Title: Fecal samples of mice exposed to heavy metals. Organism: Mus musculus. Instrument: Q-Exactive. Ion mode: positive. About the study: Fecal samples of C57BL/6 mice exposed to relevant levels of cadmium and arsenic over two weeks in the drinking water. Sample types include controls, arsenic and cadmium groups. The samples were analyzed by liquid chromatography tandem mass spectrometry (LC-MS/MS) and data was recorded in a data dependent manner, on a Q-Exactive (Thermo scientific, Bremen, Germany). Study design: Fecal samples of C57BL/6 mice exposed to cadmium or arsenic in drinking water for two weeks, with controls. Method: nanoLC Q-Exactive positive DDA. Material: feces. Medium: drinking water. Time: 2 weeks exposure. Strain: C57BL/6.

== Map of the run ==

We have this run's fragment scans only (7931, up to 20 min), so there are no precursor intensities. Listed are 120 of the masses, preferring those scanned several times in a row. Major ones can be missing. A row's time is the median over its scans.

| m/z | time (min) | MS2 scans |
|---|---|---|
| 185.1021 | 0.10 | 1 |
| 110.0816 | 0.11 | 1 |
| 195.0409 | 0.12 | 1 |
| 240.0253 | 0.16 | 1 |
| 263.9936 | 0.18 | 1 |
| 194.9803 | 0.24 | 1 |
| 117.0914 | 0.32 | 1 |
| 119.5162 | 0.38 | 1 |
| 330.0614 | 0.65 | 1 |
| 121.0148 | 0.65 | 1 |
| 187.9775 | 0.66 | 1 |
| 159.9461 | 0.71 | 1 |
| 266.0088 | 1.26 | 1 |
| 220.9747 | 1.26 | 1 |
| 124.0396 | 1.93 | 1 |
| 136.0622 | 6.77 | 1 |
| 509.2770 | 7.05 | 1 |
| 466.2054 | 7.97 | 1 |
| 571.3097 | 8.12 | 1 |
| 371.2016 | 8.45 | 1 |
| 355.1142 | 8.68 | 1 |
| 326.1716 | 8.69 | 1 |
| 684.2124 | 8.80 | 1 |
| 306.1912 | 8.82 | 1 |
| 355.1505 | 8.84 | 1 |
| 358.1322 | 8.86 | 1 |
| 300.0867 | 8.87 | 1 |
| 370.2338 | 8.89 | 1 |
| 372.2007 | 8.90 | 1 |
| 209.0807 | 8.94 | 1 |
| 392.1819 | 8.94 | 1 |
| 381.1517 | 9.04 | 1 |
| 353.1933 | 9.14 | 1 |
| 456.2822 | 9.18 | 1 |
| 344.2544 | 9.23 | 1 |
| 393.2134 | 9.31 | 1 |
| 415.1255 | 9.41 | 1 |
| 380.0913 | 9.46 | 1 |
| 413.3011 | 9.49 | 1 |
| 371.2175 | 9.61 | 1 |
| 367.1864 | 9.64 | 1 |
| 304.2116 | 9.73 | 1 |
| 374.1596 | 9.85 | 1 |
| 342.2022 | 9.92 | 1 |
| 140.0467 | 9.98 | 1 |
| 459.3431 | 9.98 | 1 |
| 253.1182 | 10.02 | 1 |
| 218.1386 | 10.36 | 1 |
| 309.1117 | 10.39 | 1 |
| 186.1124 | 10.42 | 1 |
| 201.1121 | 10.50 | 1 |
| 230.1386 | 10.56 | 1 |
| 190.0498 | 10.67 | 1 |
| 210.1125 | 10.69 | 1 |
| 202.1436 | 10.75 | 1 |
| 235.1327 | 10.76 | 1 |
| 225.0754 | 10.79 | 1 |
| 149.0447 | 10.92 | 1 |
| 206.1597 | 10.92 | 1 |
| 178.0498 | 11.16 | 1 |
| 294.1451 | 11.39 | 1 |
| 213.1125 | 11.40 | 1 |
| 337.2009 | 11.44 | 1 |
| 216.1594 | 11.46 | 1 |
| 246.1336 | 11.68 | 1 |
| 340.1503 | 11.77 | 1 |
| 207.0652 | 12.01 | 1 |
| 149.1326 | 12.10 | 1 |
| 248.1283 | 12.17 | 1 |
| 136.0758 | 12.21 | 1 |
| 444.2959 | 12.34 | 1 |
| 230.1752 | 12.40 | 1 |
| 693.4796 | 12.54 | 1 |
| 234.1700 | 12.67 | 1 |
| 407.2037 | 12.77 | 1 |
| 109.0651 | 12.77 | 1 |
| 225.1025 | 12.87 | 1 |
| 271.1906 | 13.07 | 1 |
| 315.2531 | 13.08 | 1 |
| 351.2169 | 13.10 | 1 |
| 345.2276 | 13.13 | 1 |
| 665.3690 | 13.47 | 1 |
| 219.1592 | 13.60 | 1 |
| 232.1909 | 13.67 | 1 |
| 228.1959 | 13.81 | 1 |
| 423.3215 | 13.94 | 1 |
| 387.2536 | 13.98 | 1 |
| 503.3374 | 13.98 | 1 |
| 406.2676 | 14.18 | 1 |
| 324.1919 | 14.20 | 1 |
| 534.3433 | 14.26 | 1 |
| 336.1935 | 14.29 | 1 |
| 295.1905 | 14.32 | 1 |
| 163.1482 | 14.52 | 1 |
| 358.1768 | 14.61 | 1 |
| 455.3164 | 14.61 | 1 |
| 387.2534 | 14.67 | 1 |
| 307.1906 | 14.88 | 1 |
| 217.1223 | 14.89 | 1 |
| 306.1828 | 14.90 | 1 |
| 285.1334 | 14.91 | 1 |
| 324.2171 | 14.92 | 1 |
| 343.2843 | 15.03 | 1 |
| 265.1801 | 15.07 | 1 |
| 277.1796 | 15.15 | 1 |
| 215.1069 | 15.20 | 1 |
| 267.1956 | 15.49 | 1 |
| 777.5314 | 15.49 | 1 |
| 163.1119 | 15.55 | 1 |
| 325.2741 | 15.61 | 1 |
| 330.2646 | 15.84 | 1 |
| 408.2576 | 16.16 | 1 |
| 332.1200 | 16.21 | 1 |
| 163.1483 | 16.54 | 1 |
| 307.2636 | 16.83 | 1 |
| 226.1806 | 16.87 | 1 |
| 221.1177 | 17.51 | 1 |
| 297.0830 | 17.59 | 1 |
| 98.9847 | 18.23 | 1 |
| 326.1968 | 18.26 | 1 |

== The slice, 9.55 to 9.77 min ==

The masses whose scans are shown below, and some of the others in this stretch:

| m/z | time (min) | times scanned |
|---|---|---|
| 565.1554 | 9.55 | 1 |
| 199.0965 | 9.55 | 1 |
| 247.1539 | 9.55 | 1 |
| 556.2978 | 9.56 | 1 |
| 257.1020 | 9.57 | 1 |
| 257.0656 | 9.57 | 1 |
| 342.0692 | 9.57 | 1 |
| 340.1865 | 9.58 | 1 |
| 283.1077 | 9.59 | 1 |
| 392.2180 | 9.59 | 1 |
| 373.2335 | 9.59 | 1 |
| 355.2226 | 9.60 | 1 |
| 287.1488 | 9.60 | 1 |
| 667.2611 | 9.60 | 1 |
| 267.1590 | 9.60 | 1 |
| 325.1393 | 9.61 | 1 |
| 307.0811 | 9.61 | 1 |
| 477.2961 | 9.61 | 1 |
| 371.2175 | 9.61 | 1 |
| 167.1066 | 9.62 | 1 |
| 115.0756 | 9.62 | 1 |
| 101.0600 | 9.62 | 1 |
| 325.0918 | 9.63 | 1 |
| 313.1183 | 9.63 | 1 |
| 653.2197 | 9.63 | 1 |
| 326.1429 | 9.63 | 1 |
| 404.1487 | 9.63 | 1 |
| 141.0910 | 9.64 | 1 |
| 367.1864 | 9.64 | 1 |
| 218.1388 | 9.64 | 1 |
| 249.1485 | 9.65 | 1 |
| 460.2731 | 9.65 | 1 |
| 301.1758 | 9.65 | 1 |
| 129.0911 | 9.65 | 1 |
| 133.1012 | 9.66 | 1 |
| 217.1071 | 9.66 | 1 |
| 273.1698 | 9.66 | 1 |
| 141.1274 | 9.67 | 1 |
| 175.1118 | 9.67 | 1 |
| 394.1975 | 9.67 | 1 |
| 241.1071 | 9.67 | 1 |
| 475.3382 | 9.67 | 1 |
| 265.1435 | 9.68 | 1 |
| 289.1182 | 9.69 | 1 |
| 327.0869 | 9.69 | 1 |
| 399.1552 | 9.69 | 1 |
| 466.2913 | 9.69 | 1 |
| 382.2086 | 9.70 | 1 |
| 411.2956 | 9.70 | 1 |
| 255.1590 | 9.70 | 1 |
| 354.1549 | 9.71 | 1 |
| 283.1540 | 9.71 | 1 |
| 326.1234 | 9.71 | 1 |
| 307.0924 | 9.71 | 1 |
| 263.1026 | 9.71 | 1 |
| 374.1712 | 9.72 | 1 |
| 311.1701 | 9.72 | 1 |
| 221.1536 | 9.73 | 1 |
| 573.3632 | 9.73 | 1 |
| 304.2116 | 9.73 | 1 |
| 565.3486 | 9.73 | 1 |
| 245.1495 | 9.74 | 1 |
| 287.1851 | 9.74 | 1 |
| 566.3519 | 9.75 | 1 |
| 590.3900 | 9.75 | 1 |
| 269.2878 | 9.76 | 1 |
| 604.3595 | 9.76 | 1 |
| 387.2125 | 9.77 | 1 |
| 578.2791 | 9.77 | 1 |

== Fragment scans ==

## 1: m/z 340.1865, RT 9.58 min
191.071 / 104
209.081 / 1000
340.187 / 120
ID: Best ion formula, uncertain: C16H26N3O5+.
Fragment ions:
- 191.071: C11H11O3+
- 209.081: C11H13O4+
- 340.187: C16H26N3O5+ (precursor)

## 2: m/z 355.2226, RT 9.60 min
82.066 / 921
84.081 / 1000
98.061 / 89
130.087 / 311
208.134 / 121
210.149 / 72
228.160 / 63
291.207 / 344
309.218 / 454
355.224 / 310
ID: Ion formula C18H31N2O5+; adduct and structure open. A better scan would help confirm this.
Fragment ions:
- 82.066: C5H8N+
- 84.081: C5H10N+
- 98.061: C5H8NO+
- 130.087: C6H12NO2+
- 208.134: C12H18NO2+
- 210.149: C12H20NO2+
- 228.160: C12H22NO3+
- 291.207: C17H27N2O2+ (CH2O2 + H2O lost)
- 309.218: C17H29N2O3+ (CH2O2 lost)
- 355.224: C18H31N2O5+ (precursor)

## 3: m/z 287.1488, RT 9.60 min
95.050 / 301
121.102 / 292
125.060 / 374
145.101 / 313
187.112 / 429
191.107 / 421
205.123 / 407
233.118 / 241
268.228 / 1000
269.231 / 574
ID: Precursor loses 3 H2O to 233.118. Small ions: 121.102 C9H13+, 95.050 C6H7O+.

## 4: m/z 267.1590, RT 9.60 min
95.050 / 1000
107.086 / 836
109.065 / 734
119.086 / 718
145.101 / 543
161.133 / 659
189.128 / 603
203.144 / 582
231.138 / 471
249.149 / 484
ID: The ion is best explained as C15H23O4+.
Fragment ions:
- 95.050: C6H7O+
- 107.086: C8H11+
- 109.065: C7H9O+
- 119.086: C9H11+
- 145.101: C11H13+
- 161.133: C12H17+
- 189.128: C13H17O+ (C2H6O3 lost)
- 203.144: C14H19O+ (CH2O2 + H2O lost)
- 231.138: C15H19O2+ (2 H2O lost)
- 249.149: C15H21O3+ (H2O lost)

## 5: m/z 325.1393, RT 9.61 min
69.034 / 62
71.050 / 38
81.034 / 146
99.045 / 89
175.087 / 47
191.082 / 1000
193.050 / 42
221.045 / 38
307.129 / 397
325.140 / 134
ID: Likely Quinoxalinedione + 2Methyl +, Cc1cc2[nH]c(=O)c(=O)n(CC(O)C(O)C(O)CO)c2cc1C (C15H20N2O6, [M+H]+). Likely class: Diazanaphthalenes.
Chance of each structure for C15H20N2O6 [M+H]+:
- Quinoxalinedione + 2Methyl +, Cc1cc2[nH]c(=O)c(=O)n(CC(O)C(O)C(O)CO)c2cc1C 0.84
- other 0.16
Fragment ions:
- 69.034: C4H5O+
- 81.034: C5H5O+
- 99.045: C5H7O2+
- 175.087: C10H11N2O+
- 191.082: C10H11N2O2+
- 193.050: C10H9O4+
- 307.129: C15H19N2O5+ (H2O lost)
- 325.140: C15H21N2O6+ (precursor)

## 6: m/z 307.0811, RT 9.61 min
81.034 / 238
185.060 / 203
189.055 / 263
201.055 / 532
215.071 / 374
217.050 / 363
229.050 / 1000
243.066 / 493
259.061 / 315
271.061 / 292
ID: Precursor loses 2 H2O to 271.061, CH2O2 + H2O to 243.066. Small ions: 81.034 C5H5O+.

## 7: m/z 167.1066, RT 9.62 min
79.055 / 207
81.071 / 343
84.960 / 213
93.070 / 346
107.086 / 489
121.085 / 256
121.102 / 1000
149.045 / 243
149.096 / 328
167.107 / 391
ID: Precursor loses H2O to 149.096, CH2O2 to 121.102, C2H4O2 to 107.086. Ranked ion formulas (unconfirmed): C10H15O2+ 0.92. Under C10H15O2+: assigned product ions: 149.096 C10H13O+, 121.102 C9H13+, 107.086 C8H11+, 93.070 C7H9+, 81.071 C6H9+, 79.055 C6H7+.

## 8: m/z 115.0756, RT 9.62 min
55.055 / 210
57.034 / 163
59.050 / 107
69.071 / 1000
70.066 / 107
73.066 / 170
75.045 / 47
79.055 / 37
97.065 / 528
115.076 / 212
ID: Precursor loses H2O to 97.065, C2H2O to 73.066, CH2O2 to 69.071, C2H4O2 to 55.055. Small ions: 97.065 C6H9O+, 73.066 C4H9O+, 70.066 C4H8N+, 69.071 C5H9+, 59.050 C3H7O+, 57.034 C3H5O+, 55.055 C4H7+.

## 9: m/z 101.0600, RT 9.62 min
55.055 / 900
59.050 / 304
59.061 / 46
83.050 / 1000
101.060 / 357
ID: Ion formula C5H9O2+; adduct and structure open. Likely class: Lactones.
Fragment ions:
- 55.055: C4H7+ (CH2O2 lost)
- 59.050: C3H7O+ (C2H2O lost)
- 83.050: C5H7O+ (H2O lost)
- 101.060: C5H9O2+ (precursor)

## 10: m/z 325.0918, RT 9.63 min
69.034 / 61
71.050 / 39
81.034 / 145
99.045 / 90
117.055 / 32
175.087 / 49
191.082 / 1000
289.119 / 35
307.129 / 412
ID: Best ion formula, uncertain: C15H17O8+. This ion alone may not settle the call. Some main peaks are unassigned, so the spectrum may be mixed.

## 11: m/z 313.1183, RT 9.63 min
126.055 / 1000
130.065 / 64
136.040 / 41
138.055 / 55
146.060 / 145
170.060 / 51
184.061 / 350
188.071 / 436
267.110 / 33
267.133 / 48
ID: [M+H]+ of C17H16N2O4; a weak lead is Calipyridone C, Cc1cc(O)cc(=O)n1C(Cc1c[nH]c2ccccc12)C(=O)O or something close to it.
Chance of each structure for C17H16N2O4 [M+H]+:
- Calipyridone C, Cc1cc(O)cc(=O)n1C(Cc1c[nH]c2ccccc12)C(=O)O 0.50
- 2-(2,6-dihydroxyanilino)-3-(1H-indol-3-yl)propanoic acid, O=C(O)C(Cc1c[nH]c2ccccc12)Nc1c(O)cccc1O 0.03
- other 0.47
Fragment ions:
- 126.055: C6H8NO2+
- 130.065: C9H8N+
- 136.040: C7H6NO2+
- 138.055: C7H8NO2+
- 146.060: C9H8NO+
- 170.060: C11H8NO+
- 184.061: C8H10NO4+
- 188.071: C11H10NO2+

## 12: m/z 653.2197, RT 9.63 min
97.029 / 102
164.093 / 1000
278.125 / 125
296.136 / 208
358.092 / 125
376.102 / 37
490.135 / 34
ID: [M+H]+ of C24H33N10O10P; a weak lead is CN(C)c1ncnc2c1ncn2C1OC(COP(=O)(O)OCC2OC(n3cnc4c(N(C)C)ncnc43)C(O)C2O)C(O)C1O or something close to it. Likely class: Purine nucleotides.
Chance of each structure for C24H33N10O10P [M+H]+:
- CN(C)c1ncnc2c1ncn2C1OC(COP(=O)(O)OCC2OC(n3cnc4c(N(C)C)ncnc43)C(O)C2O)C(O)C1O 0.35
- CN(C)c1ncnc2c1ncn2C1OC(COP(=O)(O)OC2C(CO)OC(n3cnc4c(N(C)C)ncnc43)C2O)C(O)C1O (in silico) 0.05
- CN(C)c1ncnc2c1ncn2C1OC(COP(=O)(O)OC2C(O)C(CO)OC2n2cnc3c(N(C)C)ncnc32)C(O)C1O (in silico) 0.05
- other 0.55
Fragment ions:
- 97.029: C5H5O2+

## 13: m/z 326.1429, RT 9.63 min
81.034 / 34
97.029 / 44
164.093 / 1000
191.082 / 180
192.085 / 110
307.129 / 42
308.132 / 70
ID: Likely Quinoxalinedione + 2Methyl +, Cc1cc2[nH]c(=O)c(=O)n(CC(O)C(O)C(O)CO)c2cc1C (C15H20N2O6, [M+H]+). Likely class: Diazanaphthalenes. What was isolated is the M+1 isotope of that ion.

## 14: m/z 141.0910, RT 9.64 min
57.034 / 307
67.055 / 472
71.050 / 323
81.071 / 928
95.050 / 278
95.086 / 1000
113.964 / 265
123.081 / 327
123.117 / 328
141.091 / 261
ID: C8H13O2+; most likely C8H12O2 as [M+H]+. No structure assigned.
Fragment ions:
- 57.034: C3H5O+ (C5H8O lost)
- 67.055: C5H7+ (C3H6O2 lost)
- 71.050: C4H7O+ (C4H6O lost)
- 81.071: C6H9+ (C2H4O2 lost)
- 95.050: C6H7O+ (C2H6O lost)
- 95.086: C7H11+ (CH2O2 lost)
- 123.081: C8H11O+ (H2O lost)
- 141.091: C8H13O2+ (precursor)

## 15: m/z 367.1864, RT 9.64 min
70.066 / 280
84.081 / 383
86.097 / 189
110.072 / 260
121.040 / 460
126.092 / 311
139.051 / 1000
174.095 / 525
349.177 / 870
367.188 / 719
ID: Best ion formula, uncertain: C18H27N2O6+.
Fragment ions:
- 70.066: C4H8N+
- 84.081: C5H10N+
- 86.097: C5H12N+
- 121.040: C6H5N2O+
- 126.092: C7H12NO+
- 139.051: C6H7N2O2+
- 349.177: C18H25N2O5+ (H2O lost)
- 367.188: C18H27N2O6+ (precursor)

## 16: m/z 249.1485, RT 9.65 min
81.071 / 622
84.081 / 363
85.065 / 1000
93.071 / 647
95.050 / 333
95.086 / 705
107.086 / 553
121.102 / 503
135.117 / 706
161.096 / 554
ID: Small ions: 135.117 C10H15+, 121.102 C9H13+, 107.086 C8H11+, 95.086 C7H11+, 95.050 C6H7O+, 93.071 C7H9+, 85.065 C5H9O+, 84.081 C5H10N+, 81.071 C6H9+.

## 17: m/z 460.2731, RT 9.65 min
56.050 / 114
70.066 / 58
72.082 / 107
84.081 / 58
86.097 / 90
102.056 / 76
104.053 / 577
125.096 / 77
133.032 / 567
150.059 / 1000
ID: Best ion formula, uncertain: C23H42NO6S+. Likely class: Carboxylic acids and derivatives.
Fragment ions:
- 56.050: C3H6N+
- 70.066: C4H8N+
- 72.082: C4H10N+
- 84.081: C5H10N+
- 86.097: C5H12N+
- 102.056: C4H8NO2+
- 104.053: C4H10NS+
- 125.096: C8H13O+
- 133.032: C5H9O2S+
- 150.059: C5H12NO2S+

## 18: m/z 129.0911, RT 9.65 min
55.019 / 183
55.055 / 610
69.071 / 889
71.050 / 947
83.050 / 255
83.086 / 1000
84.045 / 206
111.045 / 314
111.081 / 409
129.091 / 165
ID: C7H13O2+; most likely C7H12O2 as [M+H]+. No structure assigned.
Fragment ions:
- 55.019: C3H3O+ (C4H10O lost)
- 55.055: C4H7+ (C3H6O2 lost)
- 69.071: C5H9+ (C2H4O2 lost)
- 71.050: C4H7O+ (C3H6O lost)
- 83.050: C5H7O+ (C2H6O lost)
- 83.086: C6H11+ (CH2O2 lost)
- 111.081: C7H11O+ (H2O lost)
- 129.091: C7H13O2+ (precursor)

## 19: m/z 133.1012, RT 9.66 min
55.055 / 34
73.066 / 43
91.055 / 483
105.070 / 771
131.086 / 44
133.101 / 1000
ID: Ion formula C10H13+; adduct and structure open.
Fragment ions:
- 55.055: C4H7+ (C6H6 lost)
- 91.055: C7H7+ (C3H6 lost)
- 105.070: C8H9+ (C2H4 lost)
- 133.101: C10H13+ (precursor)

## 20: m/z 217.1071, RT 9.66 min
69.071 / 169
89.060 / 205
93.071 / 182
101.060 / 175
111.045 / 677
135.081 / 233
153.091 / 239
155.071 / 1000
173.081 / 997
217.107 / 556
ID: Ion formula C10H17O5+; adduct and structure open.
Fragment ions:
- 69.071: C5H9+
- 89.060: C4H9O2+
- 93.071: C7H9+
- 101.060: C5H9O2+
- 111.045: C6H7O2+
- 135.081: C9H11O+
- 153.091: C9H13O2+ (CH2O2 + H2O lost)
- 155.071: C8H11O3+ (C2H6O2 lost)
- 173.081: C8H13O4+ (C2H4O lost)
- 217.107: C10H17O5+ (precursor)

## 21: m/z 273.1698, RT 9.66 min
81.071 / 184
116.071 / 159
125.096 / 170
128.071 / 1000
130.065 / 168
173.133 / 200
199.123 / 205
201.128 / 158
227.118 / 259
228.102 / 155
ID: Small ions: 130.065 C9H8N+, 81.071 C6H9+.

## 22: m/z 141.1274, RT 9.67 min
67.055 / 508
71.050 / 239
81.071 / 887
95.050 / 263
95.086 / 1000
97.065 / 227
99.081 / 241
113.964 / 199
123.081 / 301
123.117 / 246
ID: C9H17O+; most likely C9H16O as [M+H]+. No structure assigned.
Fragment ions:
- 67.055: C5H7+ (C4H10O lost)
- 71.050: C4H7O+ (C5H10 lost)
- 81.071: C6H9+ (C3H8O lost)
- 95.086: C7H11+ (C2H6O lost)
- 97.065: C6H9O+ (C3H8 lost)
- 99.081: C6H11O+ (C3H6 lost)
- 123.117: C9H15+ (H2O lost)

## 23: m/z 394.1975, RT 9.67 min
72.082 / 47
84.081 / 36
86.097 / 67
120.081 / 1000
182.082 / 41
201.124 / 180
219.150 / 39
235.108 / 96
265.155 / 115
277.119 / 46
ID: C19H28N3O6+; most likely C19H27N3O6 as [M+H]+. No structure assigned. Likely class: Polypeptides.
Chance of each structure for C19H27N3O6 [M+H]+:
- Phe-Asp-Ile, CCC(C)C(NC(=O)C(CC(=O)O)NC(=O)C(N)Cc1ccccc1)C(=O)O 0.19
- Phe-Asp-Leu, CC(C)CC(NC(=O)C(CC(=O)O)NC(=O)C(N)Cc1ccccc1)C(=O)O 0.13
- other 0.68
Fragment ions:
- 72.082: C4H10N+
- 86.097: C5H12N+
- 120.081: C8H10N+
- 182.082: C9H12NO3+
- 201.124: C9H17N2O3+
- 235.108: C12H15N2O3+
- 265.155: C14H21N2O3+
- 277.119: C14H17N2O4+

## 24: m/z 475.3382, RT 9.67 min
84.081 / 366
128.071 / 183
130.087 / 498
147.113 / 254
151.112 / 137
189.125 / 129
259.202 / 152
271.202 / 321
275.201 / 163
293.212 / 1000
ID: Best ion formula, uncertain: C24H47N2O7+.
Fragment ions:
- 84.081: C5H10N+
- 128.071: C6H10NO2+
- 130.087: C6H12NO2+
- 147.113: C6H15N2O2+
- 151.112: C10H15O+
- 189.125: C8H17N2O3+
- 259.202: C13H27N2O3+
- 271.202: C14H27N2O3+

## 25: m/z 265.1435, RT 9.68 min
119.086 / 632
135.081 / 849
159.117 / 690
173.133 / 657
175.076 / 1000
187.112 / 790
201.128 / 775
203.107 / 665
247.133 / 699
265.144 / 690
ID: Precursor loses H2O to 247.133, CH2O2 + H2O to 201.128, C6H10O4 to 119.086. Small ions: 173.133 C13H17+, 159.117 C12H15+, 119.086 C9H11+.

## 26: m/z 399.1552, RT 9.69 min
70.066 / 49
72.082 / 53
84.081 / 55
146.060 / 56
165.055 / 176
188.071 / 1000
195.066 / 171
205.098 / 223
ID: Best ion formula, uncertain: C19H24N2NaO6+. This ion alone may not settle the call.
Fragment ions:
- 70.066: C4H8N+
- 72.082: C4H10N+
- 84.081: C5H10N+
- 146.060: C9H8NO+
- 165.055: C9H9O3+
- 188.071: C11H10NO2+
- 195.066: C10H11O4+
- 205.098: C11H13N2O2+

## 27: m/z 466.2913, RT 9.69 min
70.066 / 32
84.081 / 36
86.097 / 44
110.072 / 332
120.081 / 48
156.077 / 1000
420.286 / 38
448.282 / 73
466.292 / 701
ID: C24H40N3O6+; most likely C24H39N3O6 as [M+H]+. No structure assigned. Likely class: Carboxylic acids and derivatives.
Fragment ions:
- 86.097: C5H12N+
- 110.072: C5H8N3+
- 120.081: C8H10N+
- 156.077: C6H10N3O2+
- 448.282: C24H38N3O5+ (H2O lost)
- 466.292: C24H40N3O6+ (precursor)

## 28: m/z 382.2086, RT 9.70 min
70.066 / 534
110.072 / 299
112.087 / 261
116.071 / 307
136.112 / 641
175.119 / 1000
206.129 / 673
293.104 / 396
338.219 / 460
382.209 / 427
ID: Best ion formula, uncertain: C17H28N5O5+. This spectrum alone may not be enough to confirm it.
Chance of each structure for C17H27N5O5 [M+H]+:
- CC(=O)N1CCCC1C(=O)NC(C)C(=O)NCC(=O)N1CCCC1C(N)=O (in silico) 0.10
- other 0.90
Fragment ions:
- 70.066: C4H8N+
- 110.072: C5H8N3+
- 112.087: C5H10N3+
- 116.071: C5H10NO2+
- 136.112: C9H14N+
- 175.119: C6H15N4O2+
- 206.129: C11H16N3O+
- 338.219: C16H28N5O3+ (CO2 lost)
- 382.209: C17H28N5O5+ (precursor)

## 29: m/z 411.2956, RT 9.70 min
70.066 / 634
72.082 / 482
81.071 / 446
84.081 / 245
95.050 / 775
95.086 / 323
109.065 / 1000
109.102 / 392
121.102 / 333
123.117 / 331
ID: Small ions: 123.117 C9H15+, 121.102 C9H13+, 109.102 C8H13+, 109.065 C7H9O+, 95.086 C7H11+, 95.050 C6H7O+, 84.081 C5H10N+, 81.071 C6H9+, 72.082 C4H10N+, 70.066 C4H8N+.

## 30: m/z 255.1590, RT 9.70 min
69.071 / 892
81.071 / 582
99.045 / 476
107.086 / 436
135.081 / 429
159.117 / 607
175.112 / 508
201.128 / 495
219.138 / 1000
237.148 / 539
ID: Precursor loses H2O to 237.148, 2 H2O to 219.138, 3 H2O to 201.128. Small ions: 107.086 C8H11+, 99.045 C5H7O2+, 81.071 C6H9+, 69.071 C5H9+.

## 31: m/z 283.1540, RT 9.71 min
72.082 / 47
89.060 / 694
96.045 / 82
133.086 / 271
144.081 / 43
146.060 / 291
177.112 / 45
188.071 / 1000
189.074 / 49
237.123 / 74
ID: C15H23O5+; most likely C15H22O5 as [M+H]+. No structure assigned. Some main peaks are unassigned, so the spectrum may be mixed.

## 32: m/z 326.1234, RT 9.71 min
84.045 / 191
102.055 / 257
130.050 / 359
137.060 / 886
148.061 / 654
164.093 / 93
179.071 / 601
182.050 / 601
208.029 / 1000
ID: C15H20NO7+; most likely C15H19NO7 as [M+H]+. No structure assigned. Likely class: Carboxylic acids and derivatives.
Chance of each structure for C15H19NO7 [M+H]+:
- COc1cc(CCC(=O)NC(CCC(=O)O)C(=O)O)ccc1O (in silico) 0.10
- COc1ccc(CCC(=O)NC(CCC(=O)O)C(=O)O)cc1O (in silico) 0.05
- other 0.85
Fragment ions:
- 84.045: C4H6NO+
- 102.055: C4H8NO2+
- 130.050: C5H8NO3+
- 137.060: C8H9O2+
- 148.061: C5H10NO4+
- 164.093: C6H14NO4+
- 179.071: C10H11O3+

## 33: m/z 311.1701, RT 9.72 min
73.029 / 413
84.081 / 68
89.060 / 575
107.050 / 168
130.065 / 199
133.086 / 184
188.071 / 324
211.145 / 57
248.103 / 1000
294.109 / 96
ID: Best ion formula, uncertain: C13H27O8+. This spectrum alone may not be enough to confirm it.

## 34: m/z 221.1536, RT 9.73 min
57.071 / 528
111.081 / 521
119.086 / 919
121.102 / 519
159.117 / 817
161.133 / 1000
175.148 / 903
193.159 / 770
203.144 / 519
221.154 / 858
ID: Possibly a dimer of the ion at 111.081. Precursor loses H2O to 203.144, CO to 193.159, CH2O2 to 175.148, C2H4O2 to 161.133. Small ions: 161.133 C12H17+, 159.117 C12H15+, 121.102 C9H13+, 119.086 C9H11+, 111.081 C7H11O+, 57.071 C4H9+.

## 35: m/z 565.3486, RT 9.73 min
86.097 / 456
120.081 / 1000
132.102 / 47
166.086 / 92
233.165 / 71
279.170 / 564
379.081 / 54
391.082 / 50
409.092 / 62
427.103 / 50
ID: Small ions: 120.081 C8H10N+, 86.097 C5H12N+. Ranked ion formulas (unconfirmed): C30H49N2O8+ 0.23.

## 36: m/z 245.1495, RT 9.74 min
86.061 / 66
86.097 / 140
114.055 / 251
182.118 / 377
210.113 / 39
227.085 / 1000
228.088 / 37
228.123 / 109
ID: Best ion formula, uncertain: C11H21N2O4+. A better scan would help confirm this. Some main peaks are unassigned, so the spectrum may be mixed.

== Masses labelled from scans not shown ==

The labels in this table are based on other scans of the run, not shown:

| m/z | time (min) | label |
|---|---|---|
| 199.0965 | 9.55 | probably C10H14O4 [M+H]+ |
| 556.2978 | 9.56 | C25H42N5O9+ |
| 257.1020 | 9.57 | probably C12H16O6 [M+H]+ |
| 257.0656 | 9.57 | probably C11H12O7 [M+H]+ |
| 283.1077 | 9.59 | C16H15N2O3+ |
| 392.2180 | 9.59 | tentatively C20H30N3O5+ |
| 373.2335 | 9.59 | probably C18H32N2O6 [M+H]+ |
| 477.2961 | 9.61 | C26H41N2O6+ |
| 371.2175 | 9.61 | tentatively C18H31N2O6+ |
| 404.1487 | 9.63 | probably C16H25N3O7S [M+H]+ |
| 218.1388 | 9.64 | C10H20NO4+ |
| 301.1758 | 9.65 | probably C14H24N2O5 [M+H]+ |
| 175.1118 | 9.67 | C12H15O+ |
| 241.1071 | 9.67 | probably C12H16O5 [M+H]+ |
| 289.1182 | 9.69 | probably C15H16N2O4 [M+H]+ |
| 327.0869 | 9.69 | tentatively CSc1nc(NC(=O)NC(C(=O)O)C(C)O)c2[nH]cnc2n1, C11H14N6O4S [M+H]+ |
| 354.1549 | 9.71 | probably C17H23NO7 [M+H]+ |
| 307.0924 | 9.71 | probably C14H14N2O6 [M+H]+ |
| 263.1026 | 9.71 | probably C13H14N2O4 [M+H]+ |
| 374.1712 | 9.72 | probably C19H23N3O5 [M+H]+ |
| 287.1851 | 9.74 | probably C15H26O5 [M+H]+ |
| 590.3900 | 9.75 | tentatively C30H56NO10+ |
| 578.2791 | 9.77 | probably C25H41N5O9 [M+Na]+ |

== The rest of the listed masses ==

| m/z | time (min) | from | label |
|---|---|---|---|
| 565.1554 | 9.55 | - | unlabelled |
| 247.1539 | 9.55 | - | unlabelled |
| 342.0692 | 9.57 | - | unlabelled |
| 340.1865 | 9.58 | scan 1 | tentatively C16H26N3O5+ |
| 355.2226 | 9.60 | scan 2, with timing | probably [M+H-H2O]+ of the molecule that gives 373.2335 (C18H32N2O6) |
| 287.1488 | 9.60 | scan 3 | unlabelled |
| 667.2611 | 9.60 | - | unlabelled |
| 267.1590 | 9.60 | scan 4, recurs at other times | C15H23O4+ (perhaps background, or a peak's tail) |
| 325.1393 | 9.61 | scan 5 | likely Quinoxalinedione + 2Methyl +, C15H20N2O6 [M+H]+ |
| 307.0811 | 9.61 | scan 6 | unlabelled |
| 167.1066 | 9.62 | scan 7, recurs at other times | unlabelled (perhaps background, or a peak's tail) |
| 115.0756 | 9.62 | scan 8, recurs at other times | unlabelled (perhaps background, or a peak's tail) |
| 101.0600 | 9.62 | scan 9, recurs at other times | C5H9O2+ (perhaps background, or a peak's tail) |
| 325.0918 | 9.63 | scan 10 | tentatively C15H17O8+ (the spectrum may be mixed) |
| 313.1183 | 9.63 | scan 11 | tentatively Calipyridone C or an isomer, C17H16N2O4 [M+H]+ |
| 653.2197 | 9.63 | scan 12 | tentatively CN(C)c1ncnc2c1ncn2C1OC(COP(=O)(O)OCC2OC(n3cnc4c(N(C)C)ncnc43)C(O)C2O)C(O)C1O or an isomer, C24H33N10O10P [M+H]+ |
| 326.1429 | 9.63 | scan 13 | perhaps an isotope peak of C15H21N2O6+ |
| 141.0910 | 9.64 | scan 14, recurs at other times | probably C8H12O2 [M+H]+ (perhaps background, or a peak's tail) |
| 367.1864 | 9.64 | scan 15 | tentatively C18H27N2O6+ |
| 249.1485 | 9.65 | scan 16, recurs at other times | unlabelled (perhaps background, or a peak's tail) |
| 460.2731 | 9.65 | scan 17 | tentatively C23H42NO6S+ |
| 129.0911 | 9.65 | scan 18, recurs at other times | probably C7H12O2 [M+H]+ (perhaps background, or a peak's tail) |
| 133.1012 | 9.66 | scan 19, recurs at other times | C10H13+ (perhaps background, or a peak's tail) |
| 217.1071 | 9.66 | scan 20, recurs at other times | C10H17O5+ (perhaps background, or a peak's tail) |
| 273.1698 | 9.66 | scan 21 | unlabelled |
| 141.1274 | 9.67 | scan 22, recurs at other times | probably C9H16O [M+H]+ (perhaps background, or a peak's tail) |
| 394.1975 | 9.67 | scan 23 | probably C19H27N3O6 [M+H]+ |
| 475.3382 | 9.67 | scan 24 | tentatively C24H47N2O7+ |
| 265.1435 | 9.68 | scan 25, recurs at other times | unlabelled (perhaps background, or a peak's tail) |
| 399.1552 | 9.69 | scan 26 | tentatively C19H24N2NaO6+ |
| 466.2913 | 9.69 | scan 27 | probably C24H39N3O6 [M+H]+ |
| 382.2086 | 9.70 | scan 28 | tentatively C17H28N5O5+ |
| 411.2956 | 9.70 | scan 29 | unlabelled |
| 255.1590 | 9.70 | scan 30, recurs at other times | unlabelled (perhaps background, or a peak's tail) |
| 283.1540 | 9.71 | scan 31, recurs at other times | probably C15H22O5 [M+H]+ (the spectrum may be mixed) (perhaps background, or a peak's tail) |
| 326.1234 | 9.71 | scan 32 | probably C15H19NO7 [M+H]+ |
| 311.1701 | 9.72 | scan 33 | tentatively C13H27O8+ |
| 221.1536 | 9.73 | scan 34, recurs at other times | unlabelled (perhaps background, or a peak's tail) |
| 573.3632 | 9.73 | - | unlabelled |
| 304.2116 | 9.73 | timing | probably [M+NH4]+ of the molecule that gives 287.1851 (C15H26O5) |
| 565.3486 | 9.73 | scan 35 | unlabelled |
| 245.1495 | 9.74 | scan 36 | tentatively C11H21N2O4+ (the spectrum may be mixed) |
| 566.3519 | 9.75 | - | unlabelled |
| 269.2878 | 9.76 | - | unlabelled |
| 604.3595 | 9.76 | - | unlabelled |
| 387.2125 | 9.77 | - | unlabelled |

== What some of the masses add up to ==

- At 9.59 min, 2 masses probably come from one molecule, C18H32N2O6: 373.2335 [M+H]+ and 355.2226 [M+H-H2O]+.
- At 9.74 min, 2 masses probably come from one molecule, C15H26O5: 287.1851 [M+H]+ and 304.2116 [M+NH4]+.